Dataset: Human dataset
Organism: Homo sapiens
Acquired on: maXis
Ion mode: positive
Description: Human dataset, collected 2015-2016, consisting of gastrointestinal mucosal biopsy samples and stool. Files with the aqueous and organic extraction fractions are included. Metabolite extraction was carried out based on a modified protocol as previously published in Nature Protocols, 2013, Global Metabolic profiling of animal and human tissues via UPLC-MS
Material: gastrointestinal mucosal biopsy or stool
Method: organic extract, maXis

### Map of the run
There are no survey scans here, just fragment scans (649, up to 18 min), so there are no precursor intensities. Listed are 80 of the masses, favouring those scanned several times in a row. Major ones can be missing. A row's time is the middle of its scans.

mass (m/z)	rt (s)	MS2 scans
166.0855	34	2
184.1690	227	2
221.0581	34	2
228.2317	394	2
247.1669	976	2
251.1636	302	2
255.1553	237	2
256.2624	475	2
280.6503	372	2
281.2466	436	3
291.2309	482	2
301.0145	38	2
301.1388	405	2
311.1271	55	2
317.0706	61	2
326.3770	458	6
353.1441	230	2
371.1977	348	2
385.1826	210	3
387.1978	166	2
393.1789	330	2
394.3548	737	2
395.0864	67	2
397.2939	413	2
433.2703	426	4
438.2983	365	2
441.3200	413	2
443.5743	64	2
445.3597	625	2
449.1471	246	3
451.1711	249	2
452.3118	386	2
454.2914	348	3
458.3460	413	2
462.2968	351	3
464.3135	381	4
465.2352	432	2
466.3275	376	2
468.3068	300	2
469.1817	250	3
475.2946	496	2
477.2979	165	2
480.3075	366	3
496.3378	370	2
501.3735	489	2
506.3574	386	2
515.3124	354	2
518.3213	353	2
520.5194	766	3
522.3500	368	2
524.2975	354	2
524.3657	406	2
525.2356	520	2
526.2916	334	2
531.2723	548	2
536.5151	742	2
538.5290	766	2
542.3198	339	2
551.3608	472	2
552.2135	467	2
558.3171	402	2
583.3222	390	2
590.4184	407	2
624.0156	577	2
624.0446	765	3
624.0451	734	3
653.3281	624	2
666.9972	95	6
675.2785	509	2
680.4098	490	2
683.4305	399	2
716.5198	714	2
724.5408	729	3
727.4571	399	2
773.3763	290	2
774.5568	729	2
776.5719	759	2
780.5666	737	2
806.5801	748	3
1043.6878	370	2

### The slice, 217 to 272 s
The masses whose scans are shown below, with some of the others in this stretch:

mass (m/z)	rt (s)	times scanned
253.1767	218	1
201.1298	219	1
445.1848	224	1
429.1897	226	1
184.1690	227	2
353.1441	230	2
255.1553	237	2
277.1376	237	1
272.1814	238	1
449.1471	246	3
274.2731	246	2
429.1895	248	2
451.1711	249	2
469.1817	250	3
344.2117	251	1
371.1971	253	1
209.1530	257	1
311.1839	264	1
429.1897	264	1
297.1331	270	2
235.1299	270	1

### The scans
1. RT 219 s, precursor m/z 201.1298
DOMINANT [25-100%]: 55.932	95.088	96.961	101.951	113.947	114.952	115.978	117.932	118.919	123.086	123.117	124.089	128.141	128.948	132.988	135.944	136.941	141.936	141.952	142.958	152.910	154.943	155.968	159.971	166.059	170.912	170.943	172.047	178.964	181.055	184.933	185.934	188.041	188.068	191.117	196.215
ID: Best ion formula, uncertain: C11H21OS+. The call may need more than this one scan.

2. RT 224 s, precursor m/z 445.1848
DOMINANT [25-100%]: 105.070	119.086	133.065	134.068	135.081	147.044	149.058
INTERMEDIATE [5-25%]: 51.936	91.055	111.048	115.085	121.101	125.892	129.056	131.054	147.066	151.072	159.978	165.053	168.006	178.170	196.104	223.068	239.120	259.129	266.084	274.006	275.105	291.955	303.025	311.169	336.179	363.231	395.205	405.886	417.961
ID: Best ion formula, uncertain: C24H29O8+.

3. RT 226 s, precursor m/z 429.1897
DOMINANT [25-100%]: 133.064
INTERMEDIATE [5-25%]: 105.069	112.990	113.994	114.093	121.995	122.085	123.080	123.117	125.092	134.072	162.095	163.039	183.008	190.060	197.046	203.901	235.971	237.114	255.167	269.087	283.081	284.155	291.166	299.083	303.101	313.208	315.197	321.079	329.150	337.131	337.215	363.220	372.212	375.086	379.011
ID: Best ion formula, uncertain: C24H29O7+.
Fragment ions: m/z 105.069 C8H9+; m/z 123.080 C8H11O+; m/z 123.117 C9H15+; m/z 133.064 C9H9O+; m/z 163.039 C9H7O3+; m/z 283.081 C13H15O7+; m/z 329.150 C23H21O2+

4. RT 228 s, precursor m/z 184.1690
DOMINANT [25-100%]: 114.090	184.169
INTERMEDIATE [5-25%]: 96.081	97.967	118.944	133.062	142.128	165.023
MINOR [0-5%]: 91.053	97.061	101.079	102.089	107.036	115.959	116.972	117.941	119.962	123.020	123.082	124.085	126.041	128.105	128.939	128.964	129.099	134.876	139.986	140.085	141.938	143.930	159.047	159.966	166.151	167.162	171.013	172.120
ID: Ion C11H22NO+, likely [M+H]+ of C11H21NO; structure open.

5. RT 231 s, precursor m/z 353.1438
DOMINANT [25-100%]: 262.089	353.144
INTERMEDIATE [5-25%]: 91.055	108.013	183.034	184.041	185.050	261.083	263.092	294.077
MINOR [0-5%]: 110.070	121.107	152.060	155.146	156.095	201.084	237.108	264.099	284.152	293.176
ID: [M]+ of C25H22P; probably Benzyltriphenylphosphonium, c1ccc(C[P+](c2ccccc2)(c2ccccc2)c2ccccc2)cc1 or a near isomer.
Fragment ions: m/z 183.034 C12H8P+; m/z 185.050 C12H10P+; m/z 261.083 C18H14P+; m/z 353.144 C25H22P+ (precursor)
Structure candidates for C25H22P [M]+, most likely first: Benzyltriphenylphosphonium, c1ccc(C[P+](c2ccccc2)(c2ccccc2)c2ccccc2)cc1: 0.43; other: 0.57

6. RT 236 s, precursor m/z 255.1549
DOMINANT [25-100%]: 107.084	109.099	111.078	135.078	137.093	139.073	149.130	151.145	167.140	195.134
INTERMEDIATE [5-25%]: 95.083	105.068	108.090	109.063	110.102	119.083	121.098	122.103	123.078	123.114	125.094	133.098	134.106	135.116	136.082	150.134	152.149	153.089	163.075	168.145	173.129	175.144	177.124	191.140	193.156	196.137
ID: Best ion formula, uncertain: C12H24NaO4+. This scan alone may not settle the call.
Fragment ions: m/z 105.068 C8H9+; m/z 109.063 C5H10NaO+; m/z 111.078 C5H12NaO+; m/z 123.078 C6H12NaO+; m/z 125.094 C6H14NaO+; m/z 135.078 C7H12NaO+; m/z 135.116 C10H15+; m/z 137.093 C7H14NaO+; m/z 139.073 C6H12NaO2+; m/z 153.089 C9H13O2+; m/z 167.140 C9H20NaO+; m/z 177.124 C10H18NaO+; m/z 191.140 C11H20NaO+; m/z 193.156 C11H22NaO+; m/z 195.134 C10H20NaO2+

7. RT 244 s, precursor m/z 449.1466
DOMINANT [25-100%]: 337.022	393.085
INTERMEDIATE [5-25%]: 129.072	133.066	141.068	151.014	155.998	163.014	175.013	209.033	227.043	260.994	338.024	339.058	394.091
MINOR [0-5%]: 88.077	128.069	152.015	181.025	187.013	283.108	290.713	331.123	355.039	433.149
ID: Best ion formula, uncertain: C19H31O8P2+. This scan alone may not settle the call.
Fragment ions: m/z 141.068 C4H14O3P+; m/z 151.014 C4H8O4P+; m/z 163.014 C5H8O4P+; m/z 181.025 C5H10O5P+; m/z 209.033 C3H15O6P2+; m/z 283.108 C14H20O4P+; m/z 331.123 C15H25O4P2+; m/z 337.022 C11H15O8P2+; m/z 393.085 C15H23O8P2+
Structure candidates for C19H30O8P2 [M+H]+, most likely first: CC(C)(C)c1ccc(OP2(=O)OCC3(COP(=O)(O)OC3)CO2)c(C(C)(C)C)c1: 0.32; other: 0.68

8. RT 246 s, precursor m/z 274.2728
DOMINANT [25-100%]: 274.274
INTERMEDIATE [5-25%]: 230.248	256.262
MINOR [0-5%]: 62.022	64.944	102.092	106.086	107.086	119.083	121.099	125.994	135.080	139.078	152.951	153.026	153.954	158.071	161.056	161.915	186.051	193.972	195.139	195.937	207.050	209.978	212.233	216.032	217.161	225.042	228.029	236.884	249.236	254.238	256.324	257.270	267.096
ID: Best ion formula, uncertain: C16H36NO2+.

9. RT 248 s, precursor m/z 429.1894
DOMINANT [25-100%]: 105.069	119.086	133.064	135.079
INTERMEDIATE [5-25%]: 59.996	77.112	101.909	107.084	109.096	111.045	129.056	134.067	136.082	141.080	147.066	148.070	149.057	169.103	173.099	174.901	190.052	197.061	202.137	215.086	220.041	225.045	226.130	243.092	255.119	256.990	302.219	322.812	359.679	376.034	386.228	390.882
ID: Best ion formula, uncertain: C24H29O7+.
Fragment ions: m/z 105.069 C8H9+; m/z 107.084 C8H11+; m/z 119.086 C9H11+; m/z 133.064 C9H9O+; m/z 135.079 C9H11O+; m/z 255.119 C13H19O5+

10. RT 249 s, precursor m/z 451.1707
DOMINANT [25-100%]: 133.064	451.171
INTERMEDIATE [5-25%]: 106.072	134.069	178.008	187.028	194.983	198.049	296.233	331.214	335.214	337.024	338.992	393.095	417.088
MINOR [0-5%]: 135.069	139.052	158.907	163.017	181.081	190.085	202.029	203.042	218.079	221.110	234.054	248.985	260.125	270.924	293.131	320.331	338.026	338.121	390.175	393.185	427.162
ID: Composition C24H28NaO7+; not identified further. This ion alone may not settle the call.

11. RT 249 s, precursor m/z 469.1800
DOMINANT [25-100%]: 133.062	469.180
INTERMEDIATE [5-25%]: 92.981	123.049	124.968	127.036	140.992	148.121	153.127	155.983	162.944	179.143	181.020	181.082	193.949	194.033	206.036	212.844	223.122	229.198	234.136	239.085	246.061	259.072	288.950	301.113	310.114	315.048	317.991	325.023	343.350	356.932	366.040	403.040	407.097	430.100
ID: Best ion formula, uncertain: C24H30NaO8+. This scan alone may not settle the call.

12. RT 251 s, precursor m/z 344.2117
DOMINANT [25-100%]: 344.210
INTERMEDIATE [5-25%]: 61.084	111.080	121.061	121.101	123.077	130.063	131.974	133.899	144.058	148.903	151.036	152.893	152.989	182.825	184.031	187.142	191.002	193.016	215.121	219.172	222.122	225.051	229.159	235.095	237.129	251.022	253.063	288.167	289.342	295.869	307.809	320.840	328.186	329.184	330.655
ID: Composition C23H26N3+; not identified further. This scan alone may not settle the call.

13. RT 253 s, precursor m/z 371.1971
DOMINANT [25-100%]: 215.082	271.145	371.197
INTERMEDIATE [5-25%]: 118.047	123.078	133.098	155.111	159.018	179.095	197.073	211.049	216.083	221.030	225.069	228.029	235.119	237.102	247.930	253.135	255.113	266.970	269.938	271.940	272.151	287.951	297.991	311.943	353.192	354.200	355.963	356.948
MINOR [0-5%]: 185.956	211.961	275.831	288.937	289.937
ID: Best ion formula, uncertain: C21H27N2O4+. This scan alone may not settle the call.
Fragment ions: m/z 133.098 C5H13N2O2+; m/z 211.049 C12H7N2O2+; m/z 215.082 C12H11N2O2+; m/z 237.102 C15H13N2O+; m/z 271.145 C16H19N2O2+; m/z 371.197 C21H27N2O4+ (precursor)

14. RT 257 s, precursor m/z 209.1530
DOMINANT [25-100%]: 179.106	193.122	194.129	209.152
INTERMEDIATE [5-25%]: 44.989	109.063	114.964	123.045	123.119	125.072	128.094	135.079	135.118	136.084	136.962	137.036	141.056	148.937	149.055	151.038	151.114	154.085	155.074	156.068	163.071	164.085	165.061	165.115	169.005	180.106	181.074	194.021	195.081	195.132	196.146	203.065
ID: Ion C13H21O2+, likely [M+H]+ of C13H20O2; structure open.
Fragment ions: m/z 109.063 C7H9O+; m/z 123.045 C7H7O2+; m/z 135.079 C9H11O+; m/z 179.106 C11H15O2+; m/z 193.122 C12H17O2+; m/z 209.152 C13H21O2+ (precursor)

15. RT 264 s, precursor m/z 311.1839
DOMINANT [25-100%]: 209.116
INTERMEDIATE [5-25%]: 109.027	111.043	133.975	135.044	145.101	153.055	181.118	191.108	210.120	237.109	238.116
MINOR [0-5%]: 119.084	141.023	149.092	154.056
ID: Ion C17H27O5+, likely [M+H]+ of C17H26O5; structure open. This scan alone may not settle the call.
Fragment ions: m/z 109.027 C6H5O2+; m/z 111.043 C6H7O2+; m/z 119.084 C9H11+; m/z 135.044 C8H7O2+; m/z 145.101 C11H13+; m/z 209.116 C12H17O3+; m/z 237.109 C13H17O4+

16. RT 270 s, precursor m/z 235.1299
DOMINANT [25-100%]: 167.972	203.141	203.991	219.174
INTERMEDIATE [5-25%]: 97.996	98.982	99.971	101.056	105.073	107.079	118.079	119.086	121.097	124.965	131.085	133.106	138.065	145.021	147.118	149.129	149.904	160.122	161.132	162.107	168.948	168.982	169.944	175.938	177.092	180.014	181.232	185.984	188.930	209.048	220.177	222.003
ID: Mass differences fit C3H2O3 to 149.129. No formula scored well. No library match.

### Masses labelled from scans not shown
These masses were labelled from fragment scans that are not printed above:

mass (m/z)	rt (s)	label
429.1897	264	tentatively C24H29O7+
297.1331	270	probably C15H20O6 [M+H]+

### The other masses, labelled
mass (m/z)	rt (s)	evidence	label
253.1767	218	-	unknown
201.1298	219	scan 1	tentatively C11H21OS+
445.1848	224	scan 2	tentatively C24H29O8+
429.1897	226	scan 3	tentatively C24H29O7+
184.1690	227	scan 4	probably C11H21NO [M+H]+
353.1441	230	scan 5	likely Benzyltriphenylphosphonium or an isomer, C25H22P [M]+, usually a lab contaminant
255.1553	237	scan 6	tentatively C12H24NaO4+
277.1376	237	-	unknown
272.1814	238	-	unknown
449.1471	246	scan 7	tentatively C19H31O8P2+
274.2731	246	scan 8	tentatively C16H36NO2+
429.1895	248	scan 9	tentatively C24H29O7+
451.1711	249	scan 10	probably C24H28NaO7+
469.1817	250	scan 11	tentatively C24H30NaO8+
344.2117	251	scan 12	probably C23H26N3+
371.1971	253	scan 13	tentatively C21H27N2O4+
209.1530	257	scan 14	probably C13H20O2 [M+H]+
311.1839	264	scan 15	probably C17H26O5 [M+H]+
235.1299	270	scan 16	unknown